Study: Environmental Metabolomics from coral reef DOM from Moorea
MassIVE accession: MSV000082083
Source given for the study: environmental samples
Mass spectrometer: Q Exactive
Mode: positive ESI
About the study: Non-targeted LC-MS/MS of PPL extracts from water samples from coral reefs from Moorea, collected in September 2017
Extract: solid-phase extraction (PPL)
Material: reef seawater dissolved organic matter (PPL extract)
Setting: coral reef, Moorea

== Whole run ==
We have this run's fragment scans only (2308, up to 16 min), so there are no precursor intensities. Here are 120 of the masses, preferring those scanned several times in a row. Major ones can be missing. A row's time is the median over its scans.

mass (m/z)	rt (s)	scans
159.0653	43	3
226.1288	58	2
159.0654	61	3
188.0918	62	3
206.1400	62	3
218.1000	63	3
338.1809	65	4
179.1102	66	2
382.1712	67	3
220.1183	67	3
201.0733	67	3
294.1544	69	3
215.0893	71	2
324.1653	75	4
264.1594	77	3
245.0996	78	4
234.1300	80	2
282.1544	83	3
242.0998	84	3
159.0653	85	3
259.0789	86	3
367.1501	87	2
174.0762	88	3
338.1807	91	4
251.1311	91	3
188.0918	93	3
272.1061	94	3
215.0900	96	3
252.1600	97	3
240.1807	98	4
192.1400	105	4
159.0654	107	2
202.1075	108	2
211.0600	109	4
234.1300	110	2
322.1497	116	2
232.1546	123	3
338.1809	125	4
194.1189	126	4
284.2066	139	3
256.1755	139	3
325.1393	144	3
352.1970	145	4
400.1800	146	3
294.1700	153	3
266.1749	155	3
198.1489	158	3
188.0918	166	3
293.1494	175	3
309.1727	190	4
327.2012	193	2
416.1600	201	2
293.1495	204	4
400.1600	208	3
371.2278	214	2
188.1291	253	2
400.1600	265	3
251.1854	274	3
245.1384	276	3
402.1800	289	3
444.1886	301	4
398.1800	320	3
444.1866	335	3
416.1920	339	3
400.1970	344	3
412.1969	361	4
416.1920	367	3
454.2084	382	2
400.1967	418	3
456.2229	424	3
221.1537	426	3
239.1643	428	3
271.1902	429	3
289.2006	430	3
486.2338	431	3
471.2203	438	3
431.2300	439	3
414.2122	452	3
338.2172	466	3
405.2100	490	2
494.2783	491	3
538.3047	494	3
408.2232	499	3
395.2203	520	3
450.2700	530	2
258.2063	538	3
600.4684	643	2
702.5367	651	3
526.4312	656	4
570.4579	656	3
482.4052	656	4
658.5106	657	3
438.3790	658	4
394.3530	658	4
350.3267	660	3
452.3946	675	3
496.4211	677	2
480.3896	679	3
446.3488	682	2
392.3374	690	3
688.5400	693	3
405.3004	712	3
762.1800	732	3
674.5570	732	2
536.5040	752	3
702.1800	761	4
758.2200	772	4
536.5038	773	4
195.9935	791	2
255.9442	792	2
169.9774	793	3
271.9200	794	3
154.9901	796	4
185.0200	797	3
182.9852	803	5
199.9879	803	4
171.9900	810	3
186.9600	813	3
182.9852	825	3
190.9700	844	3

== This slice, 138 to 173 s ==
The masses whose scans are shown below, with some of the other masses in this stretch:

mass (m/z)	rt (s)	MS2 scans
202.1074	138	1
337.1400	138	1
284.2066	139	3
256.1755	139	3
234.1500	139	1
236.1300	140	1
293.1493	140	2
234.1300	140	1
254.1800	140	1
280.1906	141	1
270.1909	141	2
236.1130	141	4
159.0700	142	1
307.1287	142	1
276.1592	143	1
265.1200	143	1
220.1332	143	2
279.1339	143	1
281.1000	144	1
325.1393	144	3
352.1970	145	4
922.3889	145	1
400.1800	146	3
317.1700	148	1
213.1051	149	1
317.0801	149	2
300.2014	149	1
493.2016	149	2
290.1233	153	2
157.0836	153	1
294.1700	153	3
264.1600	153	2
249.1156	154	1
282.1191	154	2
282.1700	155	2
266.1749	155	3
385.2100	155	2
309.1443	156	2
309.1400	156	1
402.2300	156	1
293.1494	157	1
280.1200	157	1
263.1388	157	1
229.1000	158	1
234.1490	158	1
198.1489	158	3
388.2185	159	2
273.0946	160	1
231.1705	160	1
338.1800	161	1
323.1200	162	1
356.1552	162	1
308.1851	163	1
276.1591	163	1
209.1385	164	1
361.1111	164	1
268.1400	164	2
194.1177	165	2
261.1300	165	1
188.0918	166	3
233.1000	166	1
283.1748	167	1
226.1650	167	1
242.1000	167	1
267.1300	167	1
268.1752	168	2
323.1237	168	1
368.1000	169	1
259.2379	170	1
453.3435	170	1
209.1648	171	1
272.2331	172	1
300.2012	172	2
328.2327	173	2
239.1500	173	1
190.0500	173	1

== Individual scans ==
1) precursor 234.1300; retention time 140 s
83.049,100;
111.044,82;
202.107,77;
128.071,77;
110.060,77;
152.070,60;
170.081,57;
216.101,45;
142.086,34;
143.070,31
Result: Formula: undetermined. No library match.

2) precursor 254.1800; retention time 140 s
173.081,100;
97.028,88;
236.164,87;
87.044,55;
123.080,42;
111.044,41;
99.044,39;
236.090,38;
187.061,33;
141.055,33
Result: Formula: undetermined. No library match.

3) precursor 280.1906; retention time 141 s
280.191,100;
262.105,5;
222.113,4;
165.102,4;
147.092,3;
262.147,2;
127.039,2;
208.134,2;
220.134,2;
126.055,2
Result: Best ion formula, uncertain: C16H26NO3+. Confidence 0.79.
Peaks:
126.055: C6H8NO2+ (loss of C10H18O)
127.039: C6H7O3+ (loss of C10H19N)
208.134: C12H18NO2+ (loss of C4H8O)
220.134: C13H18NO2+ (loss of C3H8O)
222.113: C12H16NO3+ (loss of C4H10)
280.191: C16H26NO3+ (precursor)

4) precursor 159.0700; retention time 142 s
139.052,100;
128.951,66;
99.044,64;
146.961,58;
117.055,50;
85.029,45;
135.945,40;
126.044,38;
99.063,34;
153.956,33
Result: Likely inorganic or metal-containing ion. This scan alone may not settle the call. Confidence 0.78.

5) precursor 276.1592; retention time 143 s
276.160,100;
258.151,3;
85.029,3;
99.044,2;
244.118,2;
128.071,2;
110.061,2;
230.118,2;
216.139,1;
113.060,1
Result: Best ion formula, uncertain: C16H22NO3+. Confidence 0.82.
Peaks:
85.029: C4H5O2+ (loss of C12H17NO)
99.044: C5H7O2+ (loss of C11H15NO)
110.061: C6H8NO+ (loss of C10H14O2)
113.060: C6H9O2+ (loss of C10H13NO)
128.071: C6H10NO2+ (loss of C10H12O)
216.139: C14H18NO+ (loss of C2H4O2)
230.118: C14H16NO2+ (loss of C2H6O)
276.160: C16H22NO3+ (precursor)

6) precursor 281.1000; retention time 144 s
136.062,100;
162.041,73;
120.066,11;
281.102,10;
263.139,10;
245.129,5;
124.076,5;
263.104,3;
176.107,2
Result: [M+H]+ of C10H12N6O4; best candidate, uncertain: 3-hydroxy-2-(7H-purin-6-ylcarbamoylamino)butanoic acid, CC(O)C(NC(=O)Nc1ncnc2nc[nH]c12)C(=O)O. Confidence 0.65.
Chance of each structure for C10H12N6O4 [M+H]+:
3-hydroxy-2-(7H-purin-6-ylcarbamoylamino)butanoic acid, CC(O)C(NC(=O)Nc1ncnc2nc[nH]c12)C(=O)O: 0.65
other: 0.35
Peaks:
120.066: C4H10NO3+ (loss of C6H3N5O)
124.076: C7H10NO+ (loss of C3H3N5O3)
136.062: C5H6N5+ (loss of C5H7NO4)
162.041: C6H4N5O+ (loss of C4H9NO3)
281.102: C10H13N6O4+ (precursor)

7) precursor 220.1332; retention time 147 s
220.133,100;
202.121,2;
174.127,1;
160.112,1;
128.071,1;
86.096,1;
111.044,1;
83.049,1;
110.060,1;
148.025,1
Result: Best ion formula, uncertain: C13H18NO2+. Confidence 0.71.
Chance of each structure for C13H17NO2 [M+H]+:
Dihydrosecurinine, O=C1CC2=CCC3CC2(O1)C1CCCCN31: 0.19
Pethidinic acid, CN1CCC(C(=O)O)(c2ccccc2)CC1: 0.04
other: 0.77
Peaks:
83.049: C5H7O+ (loss of C8H11NO)
86.096: C5H12N+ (loss of C8H6O2)
110.060: C6H8NO+ (loss of C7H10O)
111.044: C6H7O2+ (loss of C7H11N)
128.071: C6H10NO2+ (loss of C7H8)
160.112: C11H14N+ (loss of C2H4O2)
174.127: C12H16N+ (loss of CH2O2)
220.133: C13H18NO2+ (precursor)

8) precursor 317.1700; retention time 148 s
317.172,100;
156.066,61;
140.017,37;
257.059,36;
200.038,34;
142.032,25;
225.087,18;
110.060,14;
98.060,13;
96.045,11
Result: Low-mass fragments fit 156.066 C7H10NO3+, 110.060 C6H8NO+, 98.060 C5H8NO+, 96.045 C5H6NO+. Formula: undetermined. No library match.

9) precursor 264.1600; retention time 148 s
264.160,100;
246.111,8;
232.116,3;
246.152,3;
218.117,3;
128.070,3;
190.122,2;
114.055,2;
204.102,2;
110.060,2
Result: Best ion formula, uncertain: C15H22NO3+. Confidence 0.81.
Peaks:
110.060: C6H8NO+ (loss of C9H14O2)
114.055: C5H8NO2+ (loss of C10H14O)
128.070: C6H10NO2+ (loss of C9H12O)
190.122: C12H16NO+ (loss of C3H6O2)
204.102: C12H14NO2+ (loss of C3H8O)
218.117: C13H16NO2+ (loss of C2H6O)
264.160: C15H22NO3+ (precursor)

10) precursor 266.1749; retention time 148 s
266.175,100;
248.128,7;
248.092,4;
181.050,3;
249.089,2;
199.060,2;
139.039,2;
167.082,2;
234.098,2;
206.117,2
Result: Composition C15H24NO3+; not identified further.

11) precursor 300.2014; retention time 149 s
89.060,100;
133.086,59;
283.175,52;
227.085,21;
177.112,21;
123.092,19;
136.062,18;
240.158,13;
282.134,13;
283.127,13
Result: [M+NH4]+ of C12H26O7, probably Hexaethylene glycol, OCCOCCOCCOCCOCCOCCO. Confidence 0.87.
Chance of each structure for C12H26O7 [M+NH4]+:
Hexaethylene glycol, OCCOCCOCCOCCOCCOCCO: 0.87
other: 0.13
Peaks:
89.060: C4H9O2+
133.086: C6H13O3+
283.175: C12H27O7+ (loss of NH3)

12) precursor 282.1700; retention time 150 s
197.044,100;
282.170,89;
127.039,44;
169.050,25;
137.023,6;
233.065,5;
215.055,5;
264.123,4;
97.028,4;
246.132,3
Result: Composition C15H24NO4+; not identified further.

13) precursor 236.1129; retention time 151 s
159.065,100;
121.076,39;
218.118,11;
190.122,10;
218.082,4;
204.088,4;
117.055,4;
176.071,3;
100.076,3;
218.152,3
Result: [M+NH4]+ of C9H14O6, probably triacetin, CC(=O)OCC(COC(C)=O)OC(C)=O. Confidence 0.78.
Chance of each structure for C9H14O6 [M+NH4]+:
triacetin, CC(=O)OCC(COC(C)=O)OC(C)=O: 0.78
1,1-diacetyloxypropan-2-yl acetate, CC(=O)OC(C)C(OC(C)=O)OC(C)=O: 0.04
other: 0.18
Peaks:
159.065: C7H11O4+ (loss of C2H7NO2)

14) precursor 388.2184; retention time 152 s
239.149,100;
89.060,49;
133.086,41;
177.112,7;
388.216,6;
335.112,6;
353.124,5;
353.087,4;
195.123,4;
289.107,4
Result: C15H34NO10+; most likely C15H30O10 as [M+NH4]+. No structure assigned. Confidence 0.95.
Peaks:
89.060: C4H9O2+
133.086: C6H13O3+
177.112: C8H17O4+
195.123: C8H19O5+ (loss of C7H15NO5)
239.149: C10H23O6+ (loss of C5H11NO4)
388.216: C15H34NO10+ (precursor)

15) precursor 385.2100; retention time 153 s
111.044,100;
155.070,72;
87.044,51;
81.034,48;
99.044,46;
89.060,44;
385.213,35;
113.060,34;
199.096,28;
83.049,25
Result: Low-mass fragments fit 155.070 C8H11O3+, 113.060 C6H9O2+, 111.044 C6H7O2+, 99.044 C5H7O2+, 89.060 C4H9O2+, 87.044 C4H7O2+, 83.049 C5H7O+, 81.034 C5H5O+. Often a marker: 89.060 (polyethylene glycol unit); isomers are possible. Formula: undetermined. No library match.

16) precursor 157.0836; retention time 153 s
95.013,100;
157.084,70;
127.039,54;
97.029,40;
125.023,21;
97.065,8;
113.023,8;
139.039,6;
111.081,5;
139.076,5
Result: Best ion formula, uncertain: C6H14NaO3+. Another ion of the same compound would help confirm this. Some main peaks are unassigned, so the spectrum may be mixed.

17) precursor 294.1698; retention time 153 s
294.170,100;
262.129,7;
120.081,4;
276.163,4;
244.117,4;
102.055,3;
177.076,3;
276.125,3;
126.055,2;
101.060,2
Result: Best ion formula, uncertain: C16H24NO4+. Confidence 0.80.
Peaks:
101.060: C5H9O2+ (loss of C11H15NO2)
102.055: C4H8NO2+ (loss of C12H16O2)
120.081: C8H10N+ (loss of C8H14O4)
126.055: C6H8NO2+ (loss of C10H16O2)
294.170: C16H24NO4+ (precursor)

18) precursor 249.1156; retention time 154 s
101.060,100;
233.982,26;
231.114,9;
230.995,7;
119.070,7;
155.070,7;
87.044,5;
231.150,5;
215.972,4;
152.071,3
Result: Low-mass fragments fit 119.070 C5H11O3+, 101.060 C5H9O2+, 87.044 C4H7O2+. Ranked ion formulas (unconfirmed): C11H21O4S+ 0.23. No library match.

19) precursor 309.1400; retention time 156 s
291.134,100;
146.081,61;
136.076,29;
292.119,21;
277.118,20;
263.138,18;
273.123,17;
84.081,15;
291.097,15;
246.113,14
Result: Likely metal adduct ion. Confidence 0.55.

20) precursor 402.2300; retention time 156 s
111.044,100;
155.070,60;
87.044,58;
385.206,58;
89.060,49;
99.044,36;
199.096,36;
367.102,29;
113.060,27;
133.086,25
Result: Ranked ion formulas (unconfirmed): C20H36NO5S+ 0.67. Under C20H36NO5S+: assigned product ions: 199.096 C10H15O4+, 155.070 C8H11O3+, 113.060 C6H9O2+, 111.044 C6H7O2+, 99.044 C5H7O2+, 87.044 C4H7O2+. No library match.

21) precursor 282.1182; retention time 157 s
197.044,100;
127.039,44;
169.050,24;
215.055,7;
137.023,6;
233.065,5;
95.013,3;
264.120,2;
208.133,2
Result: C10H20NO8+; most likely C10H16O8 as [M+NH4]+. No structure assigned. Confidence 0.89.
Peaks:
127.039: C6H7O3+
137.023: C7H5O3+
169.050: C8H9O4+
197.044: C9H9O5+
215.055: C9H11O6+
233.065: C9H13O7+

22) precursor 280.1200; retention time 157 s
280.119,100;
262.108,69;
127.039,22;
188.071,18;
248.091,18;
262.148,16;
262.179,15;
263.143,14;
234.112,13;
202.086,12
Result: Formula: undetermined. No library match.

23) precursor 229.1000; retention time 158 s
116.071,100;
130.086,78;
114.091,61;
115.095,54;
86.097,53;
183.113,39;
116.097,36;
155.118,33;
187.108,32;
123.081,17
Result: Low-mass fragments fit 155.118 C8H15N2O+, 130.086 C6H12NO2+, 123.081 C8H11O+, 116.071 C5H10NO2+, 114.091 C6H12NO+, 86.097 C5H12N+. Often a marker: 86.097 (leucine or isoleucine immonium); isomers are possible. Ranked ion formulas (unconfirmed): C10H17N2O2S+ 0.09. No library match.

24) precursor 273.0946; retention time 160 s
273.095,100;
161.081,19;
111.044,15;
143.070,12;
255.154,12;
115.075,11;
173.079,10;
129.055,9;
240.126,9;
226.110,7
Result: C10H18NaO7+; most likely C10H18O7 as [M+Na]+. No structure assigned. Another ion of the same compound would help confirm this. Confidence 0.93.
Peaks:
111.044: C6H7O2+
115.075: C6H11O2+ (loss of C4H7NaO5)
129.055: C6H9O3+ (loss of C4H9NaO4)
143.070: C7H11O3+ (loss of C3H7NaO4)
161.081: C7H13O4+ (loss of C3H5NaO3)
173.079: C6H14NaO4+ (loss of C4H4O3)
273.095: C10H18NaO7+ (precursor)

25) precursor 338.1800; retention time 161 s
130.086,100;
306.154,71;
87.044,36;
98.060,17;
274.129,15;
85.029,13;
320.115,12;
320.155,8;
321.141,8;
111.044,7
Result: C14H28NO8+; most likely C14H27NO8 as [M+H]+. No structure assigned. This scan alone may not settle the call. Confidence 0.77.
Peaks:
85.029: C4H5O2+
87.044: C4H7O2+
98.060: C5H8NO+
111.044: C6H7O2+
130.086: C6H12NO2+
274.129: C12H20NO6+
306.154: C13H24NO7+ (loss of CH4O)

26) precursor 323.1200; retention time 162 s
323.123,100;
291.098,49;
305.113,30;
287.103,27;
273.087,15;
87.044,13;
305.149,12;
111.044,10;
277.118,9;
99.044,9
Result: Low-mass fragments fit 111.044 C6H7O2+, 99.044 C5H7O2+, 87.044 C4H7O2+. Formula: undetermined. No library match.

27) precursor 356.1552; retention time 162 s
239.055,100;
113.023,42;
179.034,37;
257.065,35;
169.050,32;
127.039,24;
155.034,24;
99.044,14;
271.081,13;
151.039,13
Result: C13H26NO10+; most likely C13H22O10 as [M+NH4]+. No structure assigned. Confidence 0.89.
Peaks:
99.044: C5H7O2+
113.023: C5H5O3+
127.039: C6H7O3+
151.039: C8H7O3+
155.034: C7H7O4+
169.050: C8H9O4+
179.034: C9H7O4+
239.055: C11H11O6+
257.065: C11H13O7+
271.081: C12H15O7+

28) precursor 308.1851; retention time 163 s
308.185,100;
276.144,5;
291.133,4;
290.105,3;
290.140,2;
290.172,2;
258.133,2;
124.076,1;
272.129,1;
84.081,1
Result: Best ion formula, uncertain: C17H26NO4+. This scan alone may not settle the call.

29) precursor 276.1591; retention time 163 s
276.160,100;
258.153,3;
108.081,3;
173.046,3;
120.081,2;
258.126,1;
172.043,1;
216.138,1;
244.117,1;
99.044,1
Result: Composition C16H22NO3+; not identified further. Confidence 1.00.
Peaks:
99.044: C5H7O2+ (loss of C11H15NO)
108.081: C7H10N+ (loss of C9H12O3)
120.081: C8H10N+ (loss of C8H12O3)
216.138: C14H18NO+ (loss of C2H4O2)
258.126: C16H18O3+•
276.160: C16H22NO3+ (precursor)

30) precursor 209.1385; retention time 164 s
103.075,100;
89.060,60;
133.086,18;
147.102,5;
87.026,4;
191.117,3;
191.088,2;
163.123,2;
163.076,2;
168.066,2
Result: [M+H]+ of C9H20O5, probably COCCOCCOCCOCCO. Confidence 0.82. Likely class: Organooxygen compounds.
Chance of each structure for C9H20O5 [M+H]+:
COCCOCCOCCOCCO: 0.82
other: 0.18
Peaks:
89.060: C4H9O2+ (loss of C5H12O3)
103.075: C5H11O2+ (loss of C4H10O3)
133.086: C6H13O3+ (loss of C3H8O2)
147.102: C7H15O3+ (loss of C2H6O2)

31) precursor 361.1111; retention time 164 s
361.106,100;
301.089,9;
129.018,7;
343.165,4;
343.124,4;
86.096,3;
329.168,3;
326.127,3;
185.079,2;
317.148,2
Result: Comes out with scan 27, and the two masses fit one molecule, C13H22O10, as [M+NH4]+ there and [M+Na]+ here. From this scan alone: Neutral losses: C2H4O2 to 301.089, C6H8O6 to 185.079. Low-mass fragments fit 129.018 C5H5O4+, 86.096 C5H12N+. Often a marker: 86.096 (leucine or isoleucine immonium); isomers are possible. Formula: undetermined. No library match.

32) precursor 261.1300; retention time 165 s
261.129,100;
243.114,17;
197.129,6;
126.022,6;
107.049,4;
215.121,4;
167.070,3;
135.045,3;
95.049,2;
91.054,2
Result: Low-mass fragments fit 107.049 C7H7O+, 95.049 C6H7O+, 91.054 C7H7+. Formula: undetermined. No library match.

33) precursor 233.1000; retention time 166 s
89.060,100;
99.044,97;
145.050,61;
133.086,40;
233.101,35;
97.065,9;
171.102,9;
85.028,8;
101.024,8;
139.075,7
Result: Low-mass fragments fit 133.086 C6H13O3+, 97.065 C6H9O+, 89.060 C4H9O2+. Often a marker: 133.086 (polyethylene glycol unit), 89.060 (polyethylene glycol unit); isomers are possible. Formula: undetermined. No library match.

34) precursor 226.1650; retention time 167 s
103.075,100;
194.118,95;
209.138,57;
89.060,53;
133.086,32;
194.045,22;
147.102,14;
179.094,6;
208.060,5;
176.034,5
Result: Appears at about the same time as scan 30, and the two masses fit one molecule, C9H20O5, as [M+H]+ there and [M+NH4]+ here. [M+NH4]+ of C9H20O5; a weak lead is COCCOCCOCCOCCO or something close to it. Confidence 0.50.
Chance of each structure for C9H20O5 [M+NH4]+:
COCCOCCOCCOCCO: 0.41
other: 0.59
Peaks:
89.060: C4H9O2+
103.075: C5H11O2+
133.086: C6H13O3+
147.102: C7H15O3+
209.138: C9H21O5+ (loss of NH3)

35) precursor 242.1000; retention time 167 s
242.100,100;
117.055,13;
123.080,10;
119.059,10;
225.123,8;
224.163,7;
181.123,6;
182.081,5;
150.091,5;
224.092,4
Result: Best ion formula, uncertain: C9H17NNaO5+. This scan alone may not settle the call. Confidence 0.71.
Peaks:
117.055: C5H9O3+ (loss of C4H8NNaO2)
123.080: C8H11O+
150.091: C9H12NO+
182.081: C9H12NO3+
242.100: C9H17NNaO5+ (precursor)

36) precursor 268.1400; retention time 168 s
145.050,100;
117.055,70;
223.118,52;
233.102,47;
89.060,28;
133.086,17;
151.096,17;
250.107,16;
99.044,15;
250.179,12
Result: Comes out with scan 24, and together they fit one molecule, C10H18O7, as [M+Na]+ there and [M+NH4]+ here. The ion is then C10H22NO7+.
Peaks:
89.060: C4H9O2+ (loss of C6H13NO5)
99.044: C5H7O2+
117.055: C5H9O3+ (loss of C5H13NO4)
133.086: C6H13O3+ (loss of C4H9NO4)
145.050: C6H9O4+
151.096: C6H15O4+ (loss of C4H7NO3)
223.118: C9H19O6+ (loss of CH3NO)
233.102: C10H17O6+ (loss of H2O + NH3)

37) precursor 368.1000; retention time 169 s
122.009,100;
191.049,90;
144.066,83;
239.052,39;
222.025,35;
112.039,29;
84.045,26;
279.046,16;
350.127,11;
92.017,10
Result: Low-mass fragments fit 144.066 C6H10NO3+, 112.039 C5H6NO2+, 84.045 C4H6NO+. Often a marker: 84.045 (glutamate or glutamine fragment); isomers are possible. Ranked ion formulas (unconfirmed): C17H22NO4S2+ 0.09. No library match.

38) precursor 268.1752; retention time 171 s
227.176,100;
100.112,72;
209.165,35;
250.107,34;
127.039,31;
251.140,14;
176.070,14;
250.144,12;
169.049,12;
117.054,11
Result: Best ion formula, uncertain: C11H26NO6+. This scan alone may not settle the call.

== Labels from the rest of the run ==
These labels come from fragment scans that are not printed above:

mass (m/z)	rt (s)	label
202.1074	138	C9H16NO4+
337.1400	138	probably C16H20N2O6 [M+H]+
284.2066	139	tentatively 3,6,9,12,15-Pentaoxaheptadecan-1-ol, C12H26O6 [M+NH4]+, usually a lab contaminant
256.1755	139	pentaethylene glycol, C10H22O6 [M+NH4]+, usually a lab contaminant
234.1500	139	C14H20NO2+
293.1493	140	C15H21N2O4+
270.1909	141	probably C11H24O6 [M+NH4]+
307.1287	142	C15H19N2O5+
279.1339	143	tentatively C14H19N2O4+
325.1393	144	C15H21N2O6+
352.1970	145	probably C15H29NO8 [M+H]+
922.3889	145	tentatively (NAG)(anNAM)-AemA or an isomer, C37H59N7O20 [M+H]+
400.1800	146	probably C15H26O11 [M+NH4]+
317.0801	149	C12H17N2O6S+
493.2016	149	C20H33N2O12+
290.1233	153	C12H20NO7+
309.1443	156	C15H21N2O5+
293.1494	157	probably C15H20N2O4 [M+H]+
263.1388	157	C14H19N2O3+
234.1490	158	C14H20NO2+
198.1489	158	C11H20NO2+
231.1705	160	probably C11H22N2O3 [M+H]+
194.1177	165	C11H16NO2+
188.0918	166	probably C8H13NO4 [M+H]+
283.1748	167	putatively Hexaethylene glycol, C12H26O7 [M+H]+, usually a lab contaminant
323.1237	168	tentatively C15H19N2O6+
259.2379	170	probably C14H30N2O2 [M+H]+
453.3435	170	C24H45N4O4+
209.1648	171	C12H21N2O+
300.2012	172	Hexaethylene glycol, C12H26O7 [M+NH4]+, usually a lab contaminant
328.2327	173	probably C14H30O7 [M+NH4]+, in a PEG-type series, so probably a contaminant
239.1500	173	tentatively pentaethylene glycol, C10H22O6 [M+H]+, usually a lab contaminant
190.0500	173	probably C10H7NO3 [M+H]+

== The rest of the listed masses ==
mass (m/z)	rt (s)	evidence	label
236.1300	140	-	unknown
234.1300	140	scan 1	unknown
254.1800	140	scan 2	unknown
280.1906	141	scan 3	tentatively C16H26NO3+
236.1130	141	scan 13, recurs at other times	likely triacetin, C9H14O6 [M+NH4]+ (perhaps background, or a peak's tail)
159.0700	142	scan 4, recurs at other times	probably an inorganic or metal-containing ion (perhaps background, or a peak's tail)
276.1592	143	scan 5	tentatively C16H22NO3+
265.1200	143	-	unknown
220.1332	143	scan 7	tentatively C13H18NO2+
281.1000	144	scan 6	tentatively 3-hydroxy-2-(7H-purin-6-ylcarbamoylamino)butanoic acid, C10H12N6O4 [M+H]+
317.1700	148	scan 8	unknown
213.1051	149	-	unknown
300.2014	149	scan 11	likely Hexaethylene glycol, C12H26O7 [M+NH4]+, usually a lab contaminant
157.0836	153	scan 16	tentatively C6H14NaO3+ (the spectrum may be mixed)
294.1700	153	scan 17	tentatively C16H24NO4+
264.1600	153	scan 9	tentatively C15H22NO3+
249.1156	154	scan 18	unknown
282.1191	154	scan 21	probably C10H16O8 [M+NH4]+
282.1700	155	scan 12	probably C15H24NO4+
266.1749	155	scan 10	probably C15H24NO3+
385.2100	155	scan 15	unknown
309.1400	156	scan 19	probably a metal adduct ion
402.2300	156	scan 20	unknown
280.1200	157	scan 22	unknown
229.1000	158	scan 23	unknown
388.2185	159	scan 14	probably C15H30O10 [M+NH4]+
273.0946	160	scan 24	probably C10H18O7 [M+Na]+
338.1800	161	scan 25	probably C14H27NO8 [M+H]+
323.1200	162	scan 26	unknown
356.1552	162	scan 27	probably C13H22O10 [M+NH4]+
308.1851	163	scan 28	tentatively C17H26NO4+
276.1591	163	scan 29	C16H22NO3+
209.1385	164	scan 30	likely COCCOCCOCCOCCO, C9H20O5 [M+H]+, usually a lab contaminant
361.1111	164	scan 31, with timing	probably [M+Na]+ of the molecule that gives 356.1552 (C13H22O10)
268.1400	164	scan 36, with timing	probably [M+NH4]+ of the molecule that gives 273.0946 (C10H18O7)
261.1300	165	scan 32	unknown
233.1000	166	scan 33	unknown
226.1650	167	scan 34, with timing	probably [M+NH4]+ of the molecule that gives 209.1385 (likely COCCOCCOCCOCCO), usually a lab contaminant
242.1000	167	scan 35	tentatively C9H17NNaO5+
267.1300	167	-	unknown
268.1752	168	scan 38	tentatively C11H26NO6+, in a PEG-type series, so probably a contaminant
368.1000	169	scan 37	unknown
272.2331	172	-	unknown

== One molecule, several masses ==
- At 160 s, 2 masses probably come from one molecule, C10H18O7: 273.0946 [M+Na]+ and 268.1400 [M+NH4]+.
- At 162 s, 2 masses probably come from one molecule, C13H22O10: 356.1552 [M+NH4]+ and 361.1111 [M+Na]+.
- At 164 s, 2 masses probably come from one molecule, likely COCCOCCOCCOCCO (C9H20O5), usually a lab contaminant: 209.1385 [M+H]+ and 226.1650 [M+NH4]+.